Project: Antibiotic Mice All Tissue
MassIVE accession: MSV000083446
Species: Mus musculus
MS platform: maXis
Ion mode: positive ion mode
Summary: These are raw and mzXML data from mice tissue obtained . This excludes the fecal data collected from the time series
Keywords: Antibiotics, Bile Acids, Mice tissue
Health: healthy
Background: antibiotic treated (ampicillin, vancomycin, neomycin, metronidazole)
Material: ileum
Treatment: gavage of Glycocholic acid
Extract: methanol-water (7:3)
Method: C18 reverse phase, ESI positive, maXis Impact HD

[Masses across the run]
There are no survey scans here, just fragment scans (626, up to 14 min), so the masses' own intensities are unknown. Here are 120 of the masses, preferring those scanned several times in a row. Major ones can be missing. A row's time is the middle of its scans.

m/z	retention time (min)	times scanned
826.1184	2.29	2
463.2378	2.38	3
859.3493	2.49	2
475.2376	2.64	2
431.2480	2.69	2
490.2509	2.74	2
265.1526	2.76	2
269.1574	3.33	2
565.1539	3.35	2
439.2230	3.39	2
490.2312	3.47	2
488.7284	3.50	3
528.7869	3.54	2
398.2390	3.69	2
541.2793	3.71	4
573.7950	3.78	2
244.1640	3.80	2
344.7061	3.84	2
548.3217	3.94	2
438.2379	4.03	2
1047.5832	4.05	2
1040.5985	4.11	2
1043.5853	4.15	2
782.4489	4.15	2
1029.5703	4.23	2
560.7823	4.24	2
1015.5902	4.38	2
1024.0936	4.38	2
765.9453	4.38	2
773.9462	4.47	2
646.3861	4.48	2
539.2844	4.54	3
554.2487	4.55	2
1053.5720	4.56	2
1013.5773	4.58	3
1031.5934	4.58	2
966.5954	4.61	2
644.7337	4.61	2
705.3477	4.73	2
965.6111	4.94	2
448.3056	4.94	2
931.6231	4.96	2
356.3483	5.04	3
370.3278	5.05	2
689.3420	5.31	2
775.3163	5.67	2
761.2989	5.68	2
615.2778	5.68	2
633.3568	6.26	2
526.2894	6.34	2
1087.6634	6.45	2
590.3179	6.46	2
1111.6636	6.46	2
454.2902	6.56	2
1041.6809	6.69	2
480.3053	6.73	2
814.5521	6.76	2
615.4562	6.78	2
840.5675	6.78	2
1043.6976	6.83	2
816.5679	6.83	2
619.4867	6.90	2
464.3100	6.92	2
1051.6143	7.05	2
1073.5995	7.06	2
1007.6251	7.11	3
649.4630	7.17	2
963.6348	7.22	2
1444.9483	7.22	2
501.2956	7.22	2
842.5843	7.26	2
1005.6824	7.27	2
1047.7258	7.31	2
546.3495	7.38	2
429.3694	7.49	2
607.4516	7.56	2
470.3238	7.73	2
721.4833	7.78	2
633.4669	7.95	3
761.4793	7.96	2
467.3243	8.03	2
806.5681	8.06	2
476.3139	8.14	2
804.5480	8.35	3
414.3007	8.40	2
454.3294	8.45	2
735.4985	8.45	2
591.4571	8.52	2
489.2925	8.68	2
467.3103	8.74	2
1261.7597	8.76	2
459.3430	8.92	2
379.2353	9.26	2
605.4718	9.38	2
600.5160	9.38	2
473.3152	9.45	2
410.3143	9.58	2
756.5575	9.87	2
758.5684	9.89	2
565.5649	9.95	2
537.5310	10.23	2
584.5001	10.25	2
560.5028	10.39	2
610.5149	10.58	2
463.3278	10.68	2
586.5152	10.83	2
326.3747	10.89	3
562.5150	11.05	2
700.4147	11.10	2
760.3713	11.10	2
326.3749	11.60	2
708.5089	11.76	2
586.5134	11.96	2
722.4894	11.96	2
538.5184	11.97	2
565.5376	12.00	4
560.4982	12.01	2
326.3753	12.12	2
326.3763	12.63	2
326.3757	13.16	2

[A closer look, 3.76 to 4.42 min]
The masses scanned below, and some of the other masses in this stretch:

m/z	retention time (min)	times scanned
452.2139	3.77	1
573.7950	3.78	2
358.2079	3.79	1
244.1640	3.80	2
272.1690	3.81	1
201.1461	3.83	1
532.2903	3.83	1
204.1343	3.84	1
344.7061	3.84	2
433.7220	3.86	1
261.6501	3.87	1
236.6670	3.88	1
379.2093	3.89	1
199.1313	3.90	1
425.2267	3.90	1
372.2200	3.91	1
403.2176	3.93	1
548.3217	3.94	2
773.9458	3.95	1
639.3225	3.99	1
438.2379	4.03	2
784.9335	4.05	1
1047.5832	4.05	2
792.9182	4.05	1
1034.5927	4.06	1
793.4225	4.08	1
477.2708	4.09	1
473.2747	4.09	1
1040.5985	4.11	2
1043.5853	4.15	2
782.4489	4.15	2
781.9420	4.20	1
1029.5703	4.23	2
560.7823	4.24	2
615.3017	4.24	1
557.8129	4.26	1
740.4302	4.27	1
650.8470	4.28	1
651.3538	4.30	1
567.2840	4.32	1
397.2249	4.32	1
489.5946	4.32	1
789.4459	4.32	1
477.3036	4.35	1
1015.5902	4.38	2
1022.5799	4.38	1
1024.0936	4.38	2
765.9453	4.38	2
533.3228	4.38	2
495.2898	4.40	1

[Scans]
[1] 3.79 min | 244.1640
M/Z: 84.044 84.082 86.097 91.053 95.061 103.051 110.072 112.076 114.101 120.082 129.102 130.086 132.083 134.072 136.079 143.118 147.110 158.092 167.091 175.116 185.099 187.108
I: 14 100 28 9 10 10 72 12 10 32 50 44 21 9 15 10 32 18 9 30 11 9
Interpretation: Composition C11H22N3O3+; not identified further.
Peak assignments:
- 187.108: C8H15N2O3+ (C3H7N lost)
- 158.092: C6H12N3O2+ (C5H10O lost)
- 143.118: C7H15N2O+
- 134.072: C7H8N3+
- 130.086: C6H12NO2+
- 129.102: C6H13N2O+
- 114.101: C5H12N3+
- 103.051: C3H7N2O2+
- 95.061: C5H7N2+
- 91.053: C7H7+
- 86.097: C5H12N+
- 84.082: C5H10N+
- 84.044: C4H6NO+
Chance of each structure for C11H21N3O3 [M+H]+:
- prolyllysine, NCCCCC(NC(=O)C1CCCN1)C(=O)O (0.15)
- something else (0.85)

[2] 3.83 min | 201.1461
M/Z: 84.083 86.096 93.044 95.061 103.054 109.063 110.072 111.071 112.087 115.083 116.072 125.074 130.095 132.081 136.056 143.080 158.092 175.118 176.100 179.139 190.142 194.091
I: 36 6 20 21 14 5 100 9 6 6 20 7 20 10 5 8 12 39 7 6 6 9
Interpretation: No formula scored well. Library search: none.

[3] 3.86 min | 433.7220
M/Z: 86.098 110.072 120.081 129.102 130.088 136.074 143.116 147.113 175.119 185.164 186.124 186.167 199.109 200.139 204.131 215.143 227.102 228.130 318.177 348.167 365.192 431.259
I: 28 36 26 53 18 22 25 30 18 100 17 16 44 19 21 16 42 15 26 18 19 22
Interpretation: Fragments with one fitting formula: 86.098 C5H12N+. Commonly read as 86.098 (leucine or isoleucine immonium), though other structures fit. No formula scored well. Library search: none.

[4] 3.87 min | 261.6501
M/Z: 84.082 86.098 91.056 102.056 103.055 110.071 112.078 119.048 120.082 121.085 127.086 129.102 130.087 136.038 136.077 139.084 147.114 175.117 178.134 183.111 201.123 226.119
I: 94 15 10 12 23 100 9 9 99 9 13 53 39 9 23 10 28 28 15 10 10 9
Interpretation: No formula scored well. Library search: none.

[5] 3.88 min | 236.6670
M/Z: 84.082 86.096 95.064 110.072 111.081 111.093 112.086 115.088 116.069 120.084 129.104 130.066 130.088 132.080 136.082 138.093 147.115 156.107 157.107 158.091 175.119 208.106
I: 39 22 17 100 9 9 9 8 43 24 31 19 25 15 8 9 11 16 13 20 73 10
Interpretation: No formula scored well. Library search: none.

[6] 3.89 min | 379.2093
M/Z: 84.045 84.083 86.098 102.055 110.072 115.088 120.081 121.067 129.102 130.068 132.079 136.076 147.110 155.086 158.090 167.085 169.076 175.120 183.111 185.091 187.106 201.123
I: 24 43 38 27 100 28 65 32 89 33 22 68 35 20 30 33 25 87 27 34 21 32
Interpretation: Fragments with one fitting formula: 102.055 C4H8NO2+, 84.045 C4H6NO+. Commonly read as 84.045 (glutamate or glutamine fragment), though other structures fit. No formula scored well. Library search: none.

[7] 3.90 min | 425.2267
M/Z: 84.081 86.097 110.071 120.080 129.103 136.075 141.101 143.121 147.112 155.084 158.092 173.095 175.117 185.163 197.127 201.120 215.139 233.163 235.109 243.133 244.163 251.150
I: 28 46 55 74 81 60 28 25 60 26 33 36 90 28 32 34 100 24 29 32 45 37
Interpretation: Fragments with one fitting formula: 86.097 C5H12N+, 84.081 C5H10N+. Commonly read as 86.097 (leucine or isoleucine immonium), 84.081 (lysine or pipecolate immonium), though other structures fit. No formula scored well. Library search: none.

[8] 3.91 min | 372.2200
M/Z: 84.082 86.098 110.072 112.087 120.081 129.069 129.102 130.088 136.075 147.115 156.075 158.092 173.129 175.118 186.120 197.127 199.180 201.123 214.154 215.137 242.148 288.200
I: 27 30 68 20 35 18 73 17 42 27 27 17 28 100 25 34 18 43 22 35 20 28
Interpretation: Best ion formula, uncertain: C16H30N5O5+. The call may need more than this one scan.
Peak assignments:
- 288.200: C12H26N5O3+ (C4H4O2 lost)
- 242.148: C11H20N3O3+
- 215.137: C10H19N2O3+
- 214.154: C10H20N3O2+
- 201.123: C9H17N2O3+
- 199.180: C11H23N2O+
- 197.127: C10H17N2O2+
- 175.118: C6H15N4O2+
- 173.129: C8H17N2O2+
- 158.092: C6H12N3O2+
- 156.075: C6H10N3O2+
- 147.115: C11H15+
- 136.075: C8H10NO+
- 129.102: C6H13N2O+
- 129.069: C10H9+
- 120.081: C8H10N+
- 112.087: C5H10N3+
- 86.098: C5H12N+
- 84.082: C5H10N+
Chance of each structure for C16H29N5O5 [M+H]+:
- Gln-Pro-Lys, NCCCCC(NC(=O)C1CCCN1C(=O)C(N)CCC(N)=O)C(=O)O (0.21)
- something else (0.79)

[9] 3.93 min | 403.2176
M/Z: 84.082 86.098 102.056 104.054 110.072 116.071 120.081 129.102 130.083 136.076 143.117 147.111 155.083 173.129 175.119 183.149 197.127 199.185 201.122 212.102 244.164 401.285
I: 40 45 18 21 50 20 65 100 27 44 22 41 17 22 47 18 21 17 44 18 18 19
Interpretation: Fragments with one fitting formula: 120.081 C8H10N+, 116.071 C5H10NO2+, 102.056 C4H8NO2+. Commonly read as 120.081 (phenylalanine immonium), though other structures fit. No formula scored well. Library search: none.

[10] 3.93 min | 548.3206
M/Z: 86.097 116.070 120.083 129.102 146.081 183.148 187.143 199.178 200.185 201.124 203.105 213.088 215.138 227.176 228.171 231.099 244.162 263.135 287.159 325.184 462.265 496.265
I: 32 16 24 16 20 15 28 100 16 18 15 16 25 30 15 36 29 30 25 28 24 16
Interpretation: Fragments with one fitting formula: 116.070 C5H10NO2+, 86.097 C5H12N+. Commonly read as 86.097 (leucine or isoleucine immonium), though other structures fit. No formula scored well. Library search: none.

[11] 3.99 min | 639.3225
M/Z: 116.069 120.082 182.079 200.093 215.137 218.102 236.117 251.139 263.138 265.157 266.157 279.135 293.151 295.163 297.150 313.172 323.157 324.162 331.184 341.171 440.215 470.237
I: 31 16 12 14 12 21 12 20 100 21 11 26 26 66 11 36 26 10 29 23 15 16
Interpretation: Best ion formula, uncertain: C30H47N4O11+.
Peak assignments:
- 266.157: C11H24NO6+
- 265.157: C19H21O+
- 263.138: C14H19N2O3+
- 251.139: C13H19N2O3+
- 236.117: C15H14N3+
- 218.102: C9H16NO5+
- 215.137: C10H19N2O3+
- 200.093: C9H14NO4+
- 182.079: C9H12NO3+
- 116.069: C5H10NO2+
Chance of each structure for C30H46N4O11 [M+H]+:
- CC(C)CC(NC(=O)C(NCC(=O)C(O)C(O)C(O)CO)C(C)O)C(=O)NC(Cc1ccccc1)C(=O)N1CCCC1C(=O)O (in silico) (0.14)
- something else (0.86)

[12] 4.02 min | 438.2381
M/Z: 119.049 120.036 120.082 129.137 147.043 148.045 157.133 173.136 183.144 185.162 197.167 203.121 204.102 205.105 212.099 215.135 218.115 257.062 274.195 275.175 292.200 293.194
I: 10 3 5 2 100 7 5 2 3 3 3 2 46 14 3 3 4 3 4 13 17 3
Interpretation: Likely Dicoumaroyl Spermidine, O=C(C=Cc1ccc(O)cc1)NCCCCNCCCNC(=O)C=Cc1ccc(O)cc1 (C25H31N3O4, [M+H]+).
Peak assignments:
- 292.200: C16H26N3O2+
- 275.175: C16H23N2O2+
- 204.102: C12H14NO2+
- 157.133: C8H17N2O+
- 147.043: C9H7O2+ coumaroyl acylium
- 120.082: C8H10N+
- 119.049: C8H7O+
Chance of each structure for C25H31N3O4 [M+H]+:
- Dicoumaroyl Spermidine, O=C(C=Cc1ccc(O)cc1)NCCCCNCCCNC(=O)C=Cc1ccc(O)cc1 (0.75)
- O=C1CC(c2ccc(O)cc2)NCCCN(C(=O)C=Cc2ccc(O)cc2)CCCCN1 (0.07)
- something else (0.18)

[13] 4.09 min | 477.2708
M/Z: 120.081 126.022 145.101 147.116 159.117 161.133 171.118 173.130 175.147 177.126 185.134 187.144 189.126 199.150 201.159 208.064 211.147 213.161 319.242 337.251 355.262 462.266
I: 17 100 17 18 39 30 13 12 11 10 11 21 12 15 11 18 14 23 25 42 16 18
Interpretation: Ion C24H37N4O6+, likely [M+H]+ of C24H36N4O6; structure open.
Peak assignments:
- 213.161: C16H21+
- 211.147: C16H19+
- 201.159: C10H21N2O2+
- 189.126: C13H17O+
- 187.144: C9H19N2O2+
- 177.126: C12H17O+
- 175.147: C13H19+
- 171.118: C13H15+
- 161.133: C12H17+
- 159.117: C12H15+
- 147.116: C11H15+
- 145.101: C11H13+
- 120.081: C8H10N+

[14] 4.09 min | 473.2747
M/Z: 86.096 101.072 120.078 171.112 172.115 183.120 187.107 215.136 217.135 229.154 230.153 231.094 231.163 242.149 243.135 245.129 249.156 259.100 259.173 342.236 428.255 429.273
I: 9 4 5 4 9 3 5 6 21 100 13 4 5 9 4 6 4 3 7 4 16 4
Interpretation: Neutral losses: CH3NO to 428.255. Fragments with one fitting formula: 86.096 C5H12N+. No formula scored well. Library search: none.

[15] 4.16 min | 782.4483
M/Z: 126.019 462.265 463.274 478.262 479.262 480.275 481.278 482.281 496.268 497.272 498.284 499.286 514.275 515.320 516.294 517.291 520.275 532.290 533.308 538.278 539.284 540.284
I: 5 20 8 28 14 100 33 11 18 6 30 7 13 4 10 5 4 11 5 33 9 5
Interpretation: Best ion formula, uncertain: C41H68NO11S+. A better scan would help confirm this.
Peak assignments:
- 538.278: C28H44NO7S+
- 517.291: C30H45O5S+
- 514.275: C29H40NO7+
- 126.019: C5H4NO3+
Chance of each structure for C41H67NO11S [M+H]+:
- CC(CCC(=O)NCCS(=O)(=O)O)C1CCC2C3C(OC4OC5OC6(C)CCC7C(C)CCC(C4C)C57OO6)CC4CC(O)CCC4(C)C3CC(O)C12C (0.10)
- CC(CCC(=O)NCCS(=O)(=O)O)C1CCC2C3C(O)CC4CC(OC5OC6OC7(C)CCC8C(C)CCC(C5C)C68OO7)CCC4(C)C3CC(O)C12C (0.10)
- CC(CCC(=O)NCCS(=O)(=O)O)C1CCC2C3C(O)C(O)C4CC(OC5OC6OC7(C)CCC8C(C)CCC(C5C)C68OO7)CCC4(C)C3CCC12C (0.08)
- something else (0.72)

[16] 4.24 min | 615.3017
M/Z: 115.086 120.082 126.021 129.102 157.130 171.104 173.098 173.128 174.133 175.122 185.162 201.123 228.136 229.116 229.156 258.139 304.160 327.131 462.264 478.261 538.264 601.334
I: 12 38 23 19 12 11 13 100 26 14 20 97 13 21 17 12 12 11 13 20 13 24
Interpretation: Fragments with one fitting formula: 115.086 C5H11N2O+. No formula scored well. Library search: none.

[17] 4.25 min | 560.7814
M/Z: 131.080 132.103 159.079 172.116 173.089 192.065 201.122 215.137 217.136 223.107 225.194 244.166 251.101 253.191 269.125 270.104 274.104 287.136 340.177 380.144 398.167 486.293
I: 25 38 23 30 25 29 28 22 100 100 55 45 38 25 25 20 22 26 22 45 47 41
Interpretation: No formula scored well. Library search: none.

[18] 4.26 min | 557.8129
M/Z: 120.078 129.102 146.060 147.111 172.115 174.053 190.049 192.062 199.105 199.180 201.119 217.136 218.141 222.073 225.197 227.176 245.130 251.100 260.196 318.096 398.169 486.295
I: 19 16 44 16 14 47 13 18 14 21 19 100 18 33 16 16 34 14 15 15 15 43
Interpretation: Fragments with one fitting formula: 147.111 C6H15N2O2+. No formula scored well. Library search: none.

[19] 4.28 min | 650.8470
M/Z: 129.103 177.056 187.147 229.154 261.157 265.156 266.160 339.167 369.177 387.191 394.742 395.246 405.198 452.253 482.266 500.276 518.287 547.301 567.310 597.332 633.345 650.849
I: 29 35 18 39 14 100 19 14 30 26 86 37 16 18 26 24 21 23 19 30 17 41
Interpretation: Fragments with one fitting formula: 129.103 C6H13N2O+. No formula scored well. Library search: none.

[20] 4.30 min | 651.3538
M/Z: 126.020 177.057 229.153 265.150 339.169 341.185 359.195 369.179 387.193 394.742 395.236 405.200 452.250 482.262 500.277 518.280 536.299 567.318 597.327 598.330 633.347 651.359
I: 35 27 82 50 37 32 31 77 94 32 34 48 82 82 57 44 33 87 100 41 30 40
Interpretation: Best ion formula, uncertain: C32H51N4O10+. A better scan would help confirm this.
Peak assignments:
- 651.359: C32H51N4O10+ (precursor)
- 633.347: C32H49N4O9+ (H2O lost)
- 597.327: C32H45N4O7+ (3 H2O lost)
- 536.299: C27H42N3O8+
- 518.280: C27H40N3O7+
- 359.195: C20H27N2O4+
- 341.185: C20H25N2O3+
- 339.169: C20H23N2O3+
- 265.150: C9H21N4O5+
- 229.153: C11H21N2O3+
Chance of each structure for C32H50N4O10 [M+H]+:
- CC(C)CC(NC(=O)C(Cc1ccccc1)NCC(=O)C(O)C(O)C(O)CO)C(=O)NC(CC(C)C)C(=O)N1CCCC1C(=O)O (in silico) (0.11)
- something else (0.89)

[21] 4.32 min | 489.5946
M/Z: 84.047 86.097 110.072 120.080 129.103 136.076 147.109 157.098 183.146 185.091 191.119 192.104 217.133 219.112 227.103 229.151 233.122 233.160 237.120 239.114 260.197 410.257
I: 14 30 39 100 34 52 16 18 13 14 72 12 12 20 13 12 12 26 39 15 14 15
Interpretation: Fragments with one fitting formula: 129.103 C6H13N2O+, 86.097 C5H12N+. Commonly read as 86.097 (leucine or isoleucine immonium), though other structures fit. No formula scored well. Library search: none.

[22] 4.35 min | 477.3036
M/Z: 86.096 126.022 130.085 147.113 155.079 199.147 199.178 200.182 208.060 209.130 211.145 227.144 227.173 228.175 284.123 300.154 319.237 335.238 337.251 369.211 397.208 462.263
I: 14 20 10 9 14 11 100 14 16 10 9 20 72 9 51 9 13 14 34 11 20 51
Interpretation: Ion C23H42N4NaO5+, likely [M+Na]+ of C23H42N4O5; structure open. This ion alone may not settle the call.
Peak assignments:
- 335.238: C16H32N4NaO2+
- 227.144: C16H19O+
- 208.060: C10H10NO4+
- 199.178: C11H23N2O+
- 199.147: C15H19+
- 130.085: C6H12NO2+
- 86.096: C5H12N+

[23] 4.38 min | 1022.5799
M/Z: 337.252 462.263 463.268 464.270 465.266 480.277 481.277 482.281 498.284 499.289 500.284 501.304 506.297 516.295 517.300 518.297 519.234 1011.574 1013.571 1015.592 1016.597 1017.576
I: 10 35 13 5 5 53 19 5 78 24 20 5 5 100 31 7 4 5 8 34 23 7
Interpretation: Best ion formula, uncertain: C52H80N9O12+. This ion alone may not settle the call.

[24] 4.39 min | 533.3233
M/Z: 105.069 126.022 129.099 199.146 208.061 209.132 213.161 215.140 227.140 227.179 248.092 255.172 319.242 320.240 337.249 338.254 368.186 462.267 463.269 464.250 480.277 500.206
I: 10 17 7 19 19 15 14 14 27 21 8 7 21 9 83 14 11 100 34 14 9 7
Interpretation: C26H45NO7S, [M+NH4]+: Taurocholic acid or an isomer (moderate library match). CC(CCC(=O)NCCS(=O)(=O)O)C1CCC2C3C(O)CC4CC(O)CCC4(C)C3CC(O)C12C.
Peak assignments:
- 480.277: C26H42NO5S+ (2 H2O + NH3 lost)
- 462.267: C26H40NO4S+
- 227.179: C17H23+
- 213.161: C16H21+
- 208.061: C10H10NO4+
- 199.146: C15H19+
- 126.022: C2H8NO3S+
- 105.069: C8H9+

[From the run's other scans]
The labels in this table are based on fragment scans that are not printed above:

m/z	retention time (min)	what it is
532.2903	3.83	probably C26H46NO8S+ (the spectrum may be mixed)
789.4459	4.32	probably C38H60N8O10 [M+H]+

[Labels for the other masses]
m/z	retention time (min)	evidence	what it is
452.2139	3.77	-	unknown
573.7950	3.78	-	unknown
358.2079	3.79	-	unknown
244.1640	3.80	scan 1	C11H22N3O3+
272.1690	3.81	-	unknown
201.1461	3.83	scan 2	unknown
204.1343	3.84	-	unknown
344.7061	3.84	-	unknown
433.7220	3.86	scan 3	unknown
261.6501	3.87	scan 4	unknown
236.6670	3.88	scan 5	unknown
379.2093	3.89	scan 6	unknown
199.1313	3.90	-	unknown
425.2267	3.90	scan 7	unknown
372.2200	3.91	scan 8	tentatively C16H30N5O5+
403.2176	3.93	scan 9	unknown
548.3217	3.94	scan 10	unknown
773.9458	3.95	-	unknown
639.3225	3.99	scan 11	tentatively C30H47N4O11+
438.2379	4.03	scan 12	likely Dicoumaroyl Spermidine, C25H31N3O4 [M+H]+
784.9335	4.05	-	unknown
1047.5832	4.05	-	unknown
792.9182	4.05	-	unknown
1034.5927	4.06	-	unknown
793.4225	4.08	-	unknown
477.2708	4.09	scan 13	probably C24H36N4O6 [M+H]+
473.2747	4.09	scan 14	unknown
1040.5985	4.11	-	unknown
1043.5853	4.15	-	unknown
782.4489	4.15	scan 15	tentatively C41H68NO11S+
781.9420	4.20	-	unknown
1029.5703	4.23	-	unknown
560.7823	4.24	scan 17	unknown
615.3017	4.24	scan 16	unknown
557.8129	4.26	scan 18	unknown
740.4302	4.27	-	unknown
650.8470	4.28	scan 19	unknown
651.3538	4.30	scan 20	tentatively C32H51N4O10+
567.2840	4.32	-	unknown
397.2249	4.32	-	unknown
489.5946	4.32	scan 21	unknown
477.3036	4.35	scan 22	probably C23H42N4O5 [M+Na]+
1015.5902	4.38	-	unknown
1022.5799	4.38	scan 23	tentatively C52H80N9O12+
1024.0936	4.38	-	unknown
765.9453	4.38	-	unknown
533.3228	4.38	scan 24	tentatively Taurocholic acid or an isomer, C26H45NO7S [M+NH4]+
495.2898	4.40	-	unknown